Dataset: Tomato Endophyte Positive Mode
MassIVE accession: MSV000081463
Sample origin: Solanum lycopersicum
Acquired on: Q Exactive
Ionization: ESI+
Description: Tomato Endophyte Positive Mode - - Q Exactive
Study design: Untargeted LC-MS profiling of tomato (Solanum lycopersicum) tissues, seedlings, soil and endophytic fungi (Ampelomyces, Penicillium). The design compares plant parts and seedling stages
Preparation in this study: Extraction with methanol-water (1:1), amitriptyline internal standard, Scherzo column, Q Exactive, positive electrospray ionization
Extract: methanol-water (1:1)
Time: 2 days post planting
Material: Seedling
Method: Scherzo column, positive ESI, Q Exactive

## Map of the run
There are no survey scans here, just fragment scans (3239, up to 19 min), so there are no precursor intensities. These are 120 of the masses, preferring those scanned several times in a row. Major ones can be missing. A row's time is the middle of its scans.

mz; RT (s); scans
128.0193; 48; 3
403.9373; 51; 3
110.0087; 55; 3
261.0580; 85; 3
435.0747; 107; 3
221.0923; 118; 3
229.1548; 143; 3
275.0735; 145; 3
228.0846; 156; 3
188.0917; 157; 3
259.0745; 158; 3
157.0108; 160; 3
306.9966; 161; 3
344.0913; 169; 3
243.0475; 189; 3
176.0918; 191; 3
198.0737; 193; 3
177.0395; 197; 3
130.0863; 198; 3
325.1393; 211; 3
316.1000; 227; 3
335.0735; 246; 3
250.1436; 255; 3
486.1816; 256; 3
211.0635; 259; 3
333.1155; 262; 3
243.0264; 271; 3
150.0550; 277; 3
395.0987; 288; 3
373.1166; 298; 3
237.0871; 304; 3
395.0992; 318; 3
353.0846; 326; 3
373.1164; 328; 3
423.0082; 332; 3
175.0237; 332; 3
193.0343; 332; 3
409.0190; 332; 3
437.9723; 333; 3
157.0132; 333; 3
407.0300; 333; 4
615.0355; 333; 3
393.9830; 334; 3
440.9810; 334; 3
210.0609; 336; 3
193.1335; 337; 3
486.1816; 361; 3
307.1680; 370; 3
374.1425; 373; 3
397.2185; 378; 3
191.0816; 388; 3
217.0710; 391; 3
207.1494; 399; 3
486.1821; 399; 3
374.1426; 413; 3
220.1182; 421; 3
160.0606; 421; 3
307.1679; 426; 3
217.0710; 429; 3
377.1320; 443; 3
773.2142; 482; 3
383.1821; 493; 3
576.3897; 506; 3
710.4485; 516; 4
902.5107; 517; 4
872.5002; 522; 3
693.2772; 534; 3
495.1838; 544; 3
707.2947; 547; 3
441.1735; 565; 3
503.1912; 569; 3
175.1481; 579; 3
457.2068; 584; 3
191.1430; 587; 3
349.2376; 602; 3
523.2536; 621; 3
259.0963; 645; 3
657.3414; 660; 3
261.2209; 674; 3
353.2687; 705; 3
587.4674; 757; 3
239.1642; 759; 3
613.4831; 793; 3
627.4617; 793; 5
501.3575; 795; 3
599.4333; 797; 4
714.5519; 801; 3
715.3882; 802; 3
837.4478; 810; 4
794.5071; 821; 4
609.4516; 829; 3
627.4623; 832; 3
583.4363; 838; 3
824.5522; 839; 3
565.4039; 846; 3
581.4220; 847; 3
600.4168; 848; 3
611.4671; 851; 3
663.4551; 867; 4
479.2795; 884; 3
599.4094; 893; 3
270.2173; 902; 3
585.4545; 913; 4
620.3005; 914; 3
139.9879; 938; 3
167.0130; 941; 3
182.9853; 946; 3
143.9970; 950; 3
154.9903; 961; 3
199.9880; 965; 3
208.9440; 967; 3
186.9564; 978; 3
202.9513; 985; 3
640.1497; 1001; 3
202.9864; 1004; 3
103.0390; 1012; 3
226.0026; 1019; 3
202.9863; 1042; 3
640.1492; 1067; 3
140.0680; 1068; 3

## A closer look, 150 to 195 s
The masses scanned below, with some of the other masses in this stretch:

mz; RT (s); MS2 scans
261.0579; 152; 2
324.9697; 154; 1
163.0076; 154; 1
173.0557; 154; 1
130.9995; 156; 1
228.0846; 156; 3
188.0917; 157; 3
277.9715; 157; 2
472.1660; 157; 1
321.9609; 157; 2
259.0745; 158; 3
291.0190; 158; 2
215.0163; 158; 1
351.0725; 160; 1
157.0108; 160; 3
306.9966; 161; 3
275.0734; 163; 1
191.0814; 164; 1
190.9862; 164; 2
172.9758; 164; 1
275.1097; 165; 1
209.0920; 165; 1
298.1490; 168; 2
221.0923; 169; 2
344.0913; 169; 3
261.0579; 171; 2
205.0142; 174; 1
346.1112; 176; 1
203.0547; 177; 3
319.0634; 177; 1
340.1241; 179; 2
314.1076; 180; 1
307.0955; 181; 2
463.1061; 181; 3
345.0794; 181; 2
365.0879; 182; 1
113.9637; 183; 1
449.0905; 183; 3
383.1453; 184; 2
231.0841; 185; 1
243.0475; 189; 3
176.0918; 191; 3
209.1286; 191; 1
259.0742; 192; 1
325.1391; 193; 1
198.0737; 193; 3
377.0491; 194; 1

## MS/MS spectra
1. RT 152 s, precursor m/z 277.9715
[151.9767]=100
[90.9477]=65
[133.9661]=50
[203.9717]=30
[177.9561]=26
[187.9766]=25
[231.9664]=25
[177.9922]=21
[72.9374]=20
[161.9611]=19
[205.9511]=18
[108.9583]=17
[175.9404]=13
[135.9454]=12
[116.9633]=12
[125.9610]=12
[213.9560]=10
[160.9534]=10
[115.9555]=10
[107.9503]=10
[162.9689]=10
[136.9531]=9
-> Likely inorganic or metal-containing ion.

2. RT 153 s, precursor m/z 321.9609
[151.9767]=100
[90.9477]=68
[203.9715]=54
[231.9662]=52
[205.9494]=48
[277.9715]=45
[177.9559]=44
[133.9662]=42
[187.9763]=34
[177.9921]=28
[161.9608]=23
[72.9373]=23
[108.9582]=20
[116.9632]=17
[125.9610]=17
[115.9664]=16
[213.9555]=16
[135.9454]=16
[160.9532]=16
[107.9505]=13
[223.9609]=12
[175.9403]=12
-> Likely inorganic or metal-containing ion.

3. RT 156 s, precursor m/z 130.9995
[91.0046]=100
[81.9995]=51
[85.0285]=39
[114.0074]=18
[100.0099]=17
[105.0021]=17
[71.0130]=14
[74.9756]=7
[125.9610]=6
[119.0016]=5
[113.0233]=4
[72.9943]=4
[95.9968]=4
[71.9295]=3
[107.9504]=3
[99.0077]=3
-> Fragments with one fitting formula: 71.0130 C3H3O2+. Formula: undetermined. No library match.

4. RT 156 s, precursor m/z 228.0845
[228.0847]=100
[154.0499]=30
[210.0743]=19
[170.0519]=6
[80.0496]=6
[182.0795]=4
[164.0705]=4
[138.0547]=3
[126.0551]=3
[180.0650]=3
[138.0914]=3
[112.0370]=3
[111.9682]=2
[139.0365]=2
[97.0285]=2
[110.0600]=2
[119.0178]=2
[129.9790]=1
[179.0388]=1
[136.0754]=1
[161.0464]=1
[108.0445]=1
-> Likely formula C8H15NO5 ([M+Na]+, ion C8H15NNaO5+).
Peak assignments: m/z 80.0496 C5H6N+; m/z 97.0285 C5H5O2+; m/z 110.0600 C6H8NO+; m/z 112.0370 C3H7NNaO2+; m/z 126.0551 C6H8NO2+; m/z 138.0547 C7H8NO2+; m/z 139.0365 C5H8NaO3+ (loss of C3H7NO2); m/z 154.0499 C7H8NO3+; m/z 182.0795 C7H13NNaO3+ (loss of CH2O2); m/z 210.0743 C8H13NNaO4+ (loss of H2O); m/z 228.0847 C8H15NNaO5+ (precursor)

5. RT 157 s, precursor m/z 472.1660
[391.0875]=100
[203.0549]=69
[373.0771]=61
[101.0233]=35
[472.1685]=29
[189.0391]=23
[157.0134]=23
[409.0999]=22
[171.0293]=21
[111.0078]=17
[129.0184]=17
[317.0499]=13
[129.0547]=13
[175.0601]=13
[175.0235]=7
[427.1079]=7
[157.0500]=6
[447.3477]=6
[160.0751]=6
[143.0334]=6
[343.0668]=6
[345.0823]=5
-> Likely formula C17H26O14 ([M+NH4]+, ion C17H30NO14+).
Peak assignments: m/z 101.0233 C4H5O3+; m/z 111.0078 C5H3O3+; m/z 129.0184 C5H5O4+; m/z 129.0547 C6H9O3+; m/z 143.0334 C6H7O4+; m/z 157.0134 C6H5O5+; m/z 157.0500 C7H9O4+; m/z 160.0751 C10H10NO+; m/z 171.0293 C7H7O5+; m/z 175.0235 C6H7O6+; m/z 175.0601 C7H11O5+; m/z 189.0391 C7H9O6+; m/z 203.0549 C8H11O6+; m/z 343.0668 C14H15O10+; m/z 345.0823 C14H17O10+; m/z 373.0771 C15H17O11+; m/z 391.0875 C15H19O12+; m/z 427.1079 C15H23O14+ (loss of C2H7N); m/z 472.1685 C17H30NO14+ (precursor)

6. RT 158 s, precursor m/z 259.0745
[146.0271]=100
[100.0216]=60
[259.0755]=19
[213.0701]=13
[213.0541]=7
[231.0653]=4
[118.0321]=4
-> Ion formula C10H15N2O4S+; adduct and structure open. Likely class: Carboxylic acids and derivatives.
Peak assignments: m/z 100.0216 C4H6NS+; m/z 118.0321 C4H8NOS+; m/z 146.0271 C5H8NO2S+; m/z 213.0701 C9H13N2O2S+ (loss of CH2O2); m/z 259.0755 C10H15N2O4S+ (precursor)

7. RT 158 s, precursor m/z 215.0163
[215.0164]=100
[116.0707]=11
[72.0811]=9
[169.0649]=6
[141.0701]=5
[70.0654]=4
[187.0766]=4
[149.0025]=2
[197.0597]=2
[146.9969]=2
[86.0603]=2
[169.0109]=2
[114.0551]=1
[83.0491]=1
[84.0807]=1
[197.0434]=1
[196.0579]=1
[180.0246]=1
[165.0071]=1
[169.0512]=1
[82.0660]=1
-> Losses from the precursor: CH2O2 to 169.0109. Formula: undetermined. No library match.

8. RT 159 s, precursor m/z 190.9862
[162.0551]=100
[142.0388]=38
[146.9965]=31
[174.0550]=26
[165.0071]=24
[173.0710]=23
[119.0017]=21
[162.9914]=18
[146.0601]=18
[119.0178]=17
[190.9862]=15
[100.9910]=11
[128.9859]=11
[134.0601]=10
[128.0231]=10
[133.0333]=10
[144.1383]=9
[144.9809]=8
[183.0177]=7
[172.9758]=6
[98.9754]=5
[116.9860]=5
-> Reads as calcium adduct ion (CaC4H7O6+). A better scan would help confirm this.

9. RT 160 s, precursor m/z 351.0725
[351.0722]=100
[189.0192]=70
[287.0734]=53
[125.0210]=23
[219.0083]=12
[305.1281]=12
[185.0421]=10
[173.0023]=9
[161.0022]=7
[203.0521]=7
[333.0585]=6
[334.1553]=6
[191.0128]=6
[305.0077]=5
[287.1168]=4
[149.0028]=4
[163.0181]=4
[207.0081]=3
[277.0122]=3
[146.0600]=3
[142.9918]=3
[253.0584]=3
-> Best ion formula, uncertain: C11H20NaO9S+.
Chance of each structure for C11H20O9S [M+Na]+: 11% C[S+]([O-])CCC(OC1OC(CO)C(O)C(O)C1O)C(=O)O (in silico); 89% not listed
Peak assignments: m/z 125.0210 C4H6NaO3+; m/z 185.0421 C6H10NaO5+; m/z 189.0192 C5H10NaO4S+; m/z 203.0521 C6H12NaO6+; m/z 287.0734 C10H16NaO8+ (loss of CH4OS); m/z 351.0722 C11H20NaO9S+ (precursor)

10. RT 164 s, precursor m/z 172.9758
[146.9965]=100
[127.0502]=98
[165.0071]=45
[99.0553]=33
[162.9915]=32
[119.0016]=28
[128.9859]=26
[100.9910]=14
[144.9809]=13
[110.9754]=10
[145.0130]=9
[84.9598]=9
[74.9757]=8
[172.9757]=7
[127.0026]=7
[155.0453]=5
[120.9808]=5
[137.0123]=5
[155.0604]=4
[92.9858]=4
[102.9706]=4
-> Reads as calcium adduct ion (CaC4H5O5+).

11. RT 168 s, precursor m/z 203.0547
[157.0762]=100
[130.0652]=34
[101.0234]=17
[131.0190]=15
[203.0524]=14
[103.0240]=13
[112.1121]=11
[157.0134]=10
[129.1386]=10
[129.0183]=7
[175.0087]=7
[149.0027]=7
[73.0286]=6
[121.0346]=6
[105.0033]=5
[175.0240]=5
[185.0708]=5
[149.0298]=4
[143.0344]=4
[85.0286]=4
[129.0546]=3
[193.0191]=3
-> Ion formula C8H11O6+; adduct and structure open. A better scan would help confirm this. Much of the strong signal is not assigned to this ion.

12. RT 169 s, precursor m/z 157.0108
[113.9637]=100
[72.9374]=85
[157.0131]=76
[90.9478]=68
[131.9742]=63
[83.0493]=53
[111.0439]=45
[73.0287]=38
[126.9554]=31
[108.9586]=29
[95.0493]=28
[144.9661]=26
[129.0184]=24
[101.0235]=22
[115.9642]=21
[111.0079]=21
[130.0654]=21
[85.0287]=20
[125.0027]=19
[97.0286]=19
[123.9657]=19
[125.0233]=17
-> Likely inorganic or metal-containing ion. A better scan would help confirm this.

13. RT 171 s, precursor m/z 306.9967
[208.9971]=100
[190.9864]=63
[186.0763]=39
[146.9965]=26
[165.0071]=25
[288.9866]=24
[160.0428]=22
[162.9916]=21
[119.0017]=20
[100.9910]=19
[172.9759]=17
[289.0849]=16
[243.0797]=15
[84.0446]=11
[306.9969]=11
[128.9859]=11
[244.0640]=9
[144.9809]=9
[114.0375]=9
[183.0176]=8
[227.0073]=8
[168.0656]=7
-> Likely metal adduct ion.

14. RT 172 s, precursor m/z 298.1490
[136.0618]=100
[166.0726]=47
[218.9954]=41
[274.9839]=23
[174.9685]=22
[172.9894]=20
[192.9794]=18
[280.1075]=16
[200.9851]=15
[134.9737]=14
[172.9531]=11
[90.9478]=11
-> Fragments with one fitting formula: 136.0618 C5H6N5+. Possible markers: 136.0618 (protonated adenine). Formula: undetermined. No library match.

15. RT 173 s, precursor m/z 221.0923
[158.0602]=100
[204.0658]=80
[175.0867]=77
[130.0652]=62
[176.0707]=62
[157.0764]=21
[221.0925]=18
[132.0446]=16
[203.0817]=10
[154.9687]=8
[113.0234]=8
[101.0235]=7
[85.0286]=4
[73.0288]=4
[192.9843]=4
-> Tentatively Oxindolylalanine, NC(CC1C(=O)Nc2ccccc21)C(=O)O (C11H12N2O3, [M+H]+).
Chance of each structure for C11H12N2O3 [M+H]+: 59% Oxindolylalanine, NC(CC1C(=O)Nc2ccccc21)C(=O)O; 4% 2-amino-3-(5-hydroxy-1H-indol-4-yl)propanoic acid, NC(Cc1c(O)ccc2[nH]ccc12)C(=O)O; 3% 3-(4-oxo-2,3-dihydro-1H-quinazolin-2-yl)propanoic acid, O=C(O)CCC1NC(=O)c2ccccc2N1; 34% not listed
Peak assignments: m/z 73.0288 C3H5O2+; m/z 85.0286 C4H5O2+; m/z 101.0235 C4H5O3+; m/z 113.0234 C5H5O3+; m/z 130.0652 C9H8N+ (loss of C2H5NO3); m/z 132.0446 C8H6NO+ (loss of C3H7NO2); m/z 157.0764 C10H9N2+ (loss of CH2O2 + H2O); m/z 158.0602 C10H8NO+ (loss of CH5NO2); m/z 175.0867 C10H11N2O+ (loss of CH2O2); m/z 176.0707 C10H10NO2+ (loss of CH3NO); m/z 203.0817 C11H11N2O2+ (loss of H2O); m/z 204.0658 C11H10NO3+ (loss of NH3); m/z 221.0925 C11H13N2O3+ (precursor)

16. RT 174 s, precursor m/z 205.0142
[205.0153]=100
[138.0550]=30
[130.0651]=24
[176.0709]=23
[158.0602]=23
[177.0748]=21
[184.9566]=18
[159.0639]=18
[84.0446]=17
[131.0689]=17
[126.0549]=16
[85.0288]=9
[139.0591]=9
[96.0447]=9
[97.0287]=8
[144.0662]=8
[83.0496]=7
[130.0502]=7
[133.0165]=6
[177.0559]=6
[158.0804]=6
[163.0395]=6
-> Fragments with one fitting formula: 138.0550 C7H8NO2+, 130.0502 C5H8NO3+, 126.0549 C6H8NO2+. Formula: undetermined. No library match.

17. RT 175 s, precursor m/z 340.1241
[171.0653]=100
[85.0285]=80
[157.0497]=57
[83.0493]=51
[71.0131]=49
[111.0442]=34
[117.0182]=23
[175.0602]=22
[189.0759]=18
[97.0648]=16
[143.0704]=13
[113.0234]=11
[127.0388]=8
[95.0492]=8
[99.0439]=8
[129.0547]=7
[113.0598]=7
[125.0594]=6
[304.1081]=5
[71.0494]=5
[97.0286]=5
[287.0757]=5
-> Likely formula C12H18O10 ([M+NH4]+, ion C12H22NO10+).
Chance of each structure for C12H18O10 [M+NH4]+: 17% Lepidimoic acid, CC1OC(O)C(OC2OC(C(=O)O)=CC(O)C2O)C(O)C1O; 3% CC(O)C(O)C(O)C(C=O)OC1OC(C(=O)O)=CC(O)C1O; 80% not listed
Peak assignments: m/z 71.0131 C3H3O2+; m/z 71.0494 C4H7O+; m/z 83.0493 C5H7O+; m/z 85.0285 C4H5O2+; m/z 95.0492 C6H7O+; m/z 97.0286 C5H5O2+; m/z 97.0648 C6H9O+; m/z 99.0439 C5H7O2+; m/z 111.0442 C6H7O2+; m/z 113.0234 C5H5O3+; m/z 113.0598 C6H9O2+; m/z 117.0182 C4H5O4+; m/z 125.0594 C7H9O2+; m/z 127.0388 C6H7O3+; m/z 129.0547 C6H9O3+; m/z 143.0704 C7H11O3+; m/z 157.0497 C7H9O4+; m/z 171.0653 C8H11O4+; m/z 175.0602 C7H11O5+; m/z 189.0759 C8H13O5+; m/z 287.0757 C12H15O8+ (loss of 2 H2O + NH3)

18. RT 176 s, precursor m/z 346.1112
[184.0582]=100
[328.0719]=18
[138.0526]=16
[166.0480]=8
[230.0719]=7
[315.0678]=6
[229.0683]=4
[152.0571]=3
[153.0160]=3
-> Losses from the precursor: C6H10O5 to 184.0582. Tentative formulas, best first: C12H21NNaO9+ 0.19. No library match.

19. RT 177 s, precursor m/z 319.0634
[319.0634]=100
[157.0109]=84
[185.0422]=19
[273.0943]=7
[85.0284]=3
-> Likely formula C10H16O10 ([M+Na]+, ion C10H16NaO10+). Another ion of the same compound would help confirm this.
Peak assignments: m/z 157.0109 C4H6NaO5+; m/z 185.0422 C6H10NaO5+; m/z 319.0634 C10H16NaO10+ (precursor)

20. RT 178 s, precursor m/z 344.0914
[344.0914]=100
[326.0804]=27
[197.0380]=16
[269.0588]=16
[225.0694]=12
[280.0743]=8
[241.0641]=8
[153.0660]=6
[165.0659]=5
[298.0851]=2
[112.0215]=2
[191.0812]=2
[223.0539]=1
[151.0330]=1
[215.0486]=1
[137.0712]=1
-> Likely formula C13H17N3O6S ([M+H]+, ion C13H18N3O6S+).
Peak assignments: m/z 112.0215 C5H6NS+; m/z 151.0330 C7H7N2S+; m/z 153.0660 C7H9N2O2+; m/z 165.0659 C8H9N2O2+; m/z 191.0812 C10H11N2O2+; m/z 197.0380 C8H9N2O2S+; m/z 223.0539 C10H11N2O2S+; m/z 225.0694 C10H13N2O2S+; m/z 241.0641 C10H13N2O3S+; m/z 269.0588 C11H13N2O4S+ (loss of C2H5NO2); m/z 280.0743 C12H14N3O3S+ (loss of CH2O2 + H2O); m/z 298.0851 C12H16N3O4S+ (loss of CH2O2); m/z 326.0804 C13H16N3O5S+ (loss of H2O); m/z 344.0914 C13H18N3O6S+ (precursor)

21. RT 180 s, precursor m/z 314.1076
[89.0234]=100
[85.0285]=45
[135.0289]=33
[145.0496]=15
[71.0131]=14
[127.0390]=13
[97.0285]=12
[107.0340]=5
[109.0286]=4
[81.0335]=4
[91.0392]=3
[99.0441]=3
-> Elutes with scan 19, and the two masses fit one molecule, C10H16O10, as [M+Na]+ there and [M+NH4]+ here. So this ion is probably C10H20NO10+.
Chance of each structure for C10H16O10 [M+NH4]+: 10% O=CC(OC(=O)C(O)CC(=O)O)C(O)C(O)C(O)CO; 9% O=C(CC(O)C(=O)O)OCC1OC(O)C(O)C(O)C1O (in silico); 7% O=C(O)CC(O)C(=O)OCC1OC(O)C(O)C(O)C1O; 74% not listed
Peak assignments: m/z 71.0131 C3H3O2+; m/z 85.0285 C4H5O2+; m/z 89.0234 C3H5O3+; m/z 97.0285 C5H5O2+; m/z 107.0340 C3H7O4+; m/z 109.0286 C6H5O2+; m/z 127.0390 C6H7O3+; m/z 135.0289 C4H7O5+; m/z 145.0496 C6H9O4+

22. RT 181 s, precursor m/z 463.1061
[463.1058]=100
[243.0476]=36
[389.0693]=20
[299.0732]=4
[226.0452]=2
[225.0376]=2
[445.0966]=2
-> Best ion formula, uncertain: C16H24NaO14+.
Peak assignments: m/z 225.0376 C8H10NaO6+; m/z 243.0476 C8H12NaO7+; m/z 299.0732 C11H16NaO8+; m/z 389.0693 C13H18NaO12+ (loss of C3H6O2); m/z 445.0966 C16H22NaO13+ (loss of H2O); m/z 463.1058 C16H24NaO14+ (precursor)

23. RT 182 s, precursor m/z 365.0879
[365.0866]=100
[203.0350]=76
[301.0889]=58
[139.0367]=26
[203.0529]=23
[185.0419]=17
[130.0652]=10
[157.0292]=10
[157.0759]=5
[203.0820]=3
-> Likely formula C12H22O9S ([M+Na]+, ion C12H22NaO9S+). Likely class: Fatty Acyls.
Chance of each structure for C12H22O9S [M+Na]+: 11% C[S+]([O-])CCCC(OC1OC(CO)C(O)C(O)C1O)C(=O)O (in silico); 89% not listed
Peak assignments: m/z 139.0367 C5H8NaO3+; m/z 203.0350 C6H12NaO4S+; m/z 203.0529 C6H12NaO6+; m/z 301.0889 C11H18NaO8+ (loss of CH4OS); m/z 365.0866 C12H22NaO9S+ (precursor)

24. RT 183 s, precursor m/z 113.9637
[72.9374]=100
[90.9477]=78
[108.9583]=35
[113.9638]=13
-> Reads as iron adduct ion (FeC2H4NO+).

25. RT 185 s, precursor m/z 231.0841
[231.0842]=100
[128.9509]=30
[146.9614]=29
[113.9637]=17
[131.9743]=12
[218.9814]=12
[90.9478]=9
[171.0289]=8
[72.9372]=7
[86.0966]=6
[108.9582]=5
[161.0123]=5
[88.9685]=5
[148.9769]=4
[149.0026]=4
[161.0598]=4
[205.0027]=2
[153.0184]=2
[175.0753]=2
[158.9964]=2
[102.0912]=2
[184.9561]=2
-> Formula: undetermined. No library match.

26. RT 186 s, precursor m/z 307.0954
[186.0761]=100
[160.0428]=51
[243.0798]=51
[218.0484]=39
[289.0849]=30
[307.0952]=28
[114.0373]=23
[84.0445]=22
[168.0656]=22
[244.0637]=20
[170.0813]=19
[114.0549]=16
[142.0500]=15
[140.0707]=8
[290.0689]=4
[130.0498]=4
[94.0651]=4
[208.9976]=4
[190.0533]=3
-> Best ion formula, uncertain: C11H19N2O6S+.
Peak assignments: m/z 84.0445 C4H6NO+; m/z 114.0373 C5H8NS+; m/z 114.0549 C5H8NO2+; m/z 130.0498 C5H8NO3+; m/z 140.0707 C7H10NO2+; m/z 142.0500 C6H8NO3+; m/z 160.0428 C6H10NO2S+; m/z 168.0656 C8H10NO3+; m/z 170.0813 C8H12NO3+; m/z 186.0761 C8H12NO4+; m/z 218.0484 C8H12NO4S+ (loss of C3H7NO2); m/z 243.0798 C10H15N2O3S+ (loss of CH2O2 + H2O); m/z 244.0637 C10H14NO4S+ (loss of CH5NO2); m/z 289.0849 C11H17N2O5S+ (loss of H2O); m/z 290.0689 C11H16NO6S+ (loss of NH3); m/z 307.0952 C11H19N2O6S+ (precursor)

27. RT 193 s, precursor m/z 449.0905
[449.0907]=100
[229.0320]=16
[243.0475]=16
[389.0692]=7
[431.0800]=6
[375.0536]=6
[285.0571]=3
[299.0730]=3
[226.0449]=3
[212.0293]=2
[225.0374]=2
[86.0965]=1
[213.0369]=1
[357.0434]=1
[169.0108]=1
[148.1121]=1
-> Best ion formula, uncertain: C15H22NaO14+.
Peak assignments: m/z 169.0108 C5H6NaO5+; m/z 213.0369 C7H10NaO6+; m/z 225.0374 C8H10NaO6+; m/z 229.0320 C7H10NaO7+; m/z 243.0475 C8H12NaO7+; m/z 285.0571 C10H14NaO8+; m/z 299.0730 C11H16NaO8+; m/z 357.0434 C12H14NaO11+ (loss of C3H8O3); m/z 375.0536 C12H16NaO12+ (loss of C3H6O2); m/z 389.0692 C13H18NaO12+ (loss of C2H4O2); m/z 431.0800 C15H20NaO13+ (loss of H2O); m/z 449.0907 C15H22NaO14+ (precursor)

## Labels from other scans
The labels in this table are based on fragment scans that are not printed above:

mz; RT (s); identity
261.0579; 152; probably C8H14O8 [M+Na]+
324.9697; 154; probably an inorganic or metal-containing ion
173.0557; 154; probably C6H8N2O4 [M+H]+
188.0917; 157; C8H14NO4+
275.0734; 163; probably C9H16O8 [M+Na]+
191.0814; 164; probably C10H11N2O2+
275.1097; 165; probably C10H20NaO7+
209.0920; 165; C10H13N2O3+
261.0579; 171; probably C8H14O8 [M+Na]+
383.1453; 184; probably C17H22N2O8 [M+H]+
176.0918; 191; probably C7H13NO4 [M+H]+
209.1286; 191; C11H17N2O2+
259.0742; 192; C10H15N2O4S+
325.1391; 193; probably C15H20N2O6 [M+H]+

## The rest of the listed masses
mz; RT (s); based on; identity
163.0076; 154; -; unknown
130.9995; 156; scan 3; unknown
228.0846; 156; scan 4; probably C8H15NO5 [M+Na]+
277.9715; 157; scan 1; probably an inorganic or metal-containing ion
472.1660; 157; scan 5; probably C17H26O14 [M+NH4]+
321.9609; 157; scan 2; probably an inorganic or metal-containing ion
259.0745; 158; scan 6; C10H15N2O4S+
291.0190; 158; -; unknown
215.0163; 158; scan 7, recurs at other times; unknown (perhaps background, or a peak's tail)
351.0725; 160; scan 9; tentatively C11H20NaO9S+
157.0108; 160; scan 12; probably an inorganic or metal-containing ion
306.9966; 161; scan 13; probably a metal adduct ion
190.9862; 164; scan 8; probably a calcium adduct ion
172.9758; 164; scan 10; probably a calcium adduct ion
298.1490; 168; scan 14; unknown
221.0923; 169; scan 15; tentatively Oxindolylalanine, C11H12N2O3 [M+H]+
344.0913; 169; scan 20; probably C13H17N3O6S [M+H]+
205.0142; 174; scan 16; unknown
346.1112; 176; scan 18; unknown
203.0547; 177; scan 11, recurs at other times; probably C8H11O6+ (the spectrum may be mixed) (perhaps background, or a peak's tail)
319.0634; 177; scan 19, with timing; probably [M+Na]+ of the molecule that gives 314.1076 (C10H16O10)
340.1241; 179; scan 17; probably C12H18O10 [M+NH4]+
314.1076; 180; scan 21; probably C10H16O10 [M+NH4]+
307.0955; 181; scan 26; tentatively C11H19N2O6S+
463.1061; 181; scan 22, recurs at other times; tentatively C16H24NaO14+ (perhaps background, or a peak's tail)
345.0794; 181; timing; probably [M+Na]+ of the molecule that gives 340.1241 (C12H18O10)
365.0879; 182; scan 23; probably C12H22O9S [M+Na]+
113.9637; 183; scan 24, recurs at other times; probably an iron adduct ion (perhaps background, or a peak's tail)
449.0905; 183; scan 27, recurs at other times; tentatively C15H22NaO14+ (perhaps background, or a peak's tail)
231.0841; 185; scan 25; unknown
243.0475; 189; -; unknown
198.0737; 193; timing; probably [M+Na]+ of the molecule that gives 176.0918 (C7H13NO4)
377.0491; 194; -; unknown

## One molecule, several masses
- At 179 s, 2 masses probably come from one molecule, C12H18O10: 340.1241 [M+NH4]+ and 345.0794 [M+Na]+.
- At 180 s, 2 masses probably come from one molecule, C10H16O10: 314.1076 [M+NH4]+ and 319.0634 [M+Na]+.
- At 191 s, 2 masses probably come from one molecule, C7H13NO4: 176.0918 [M+H]+ and 198.0737 [M+Na]+.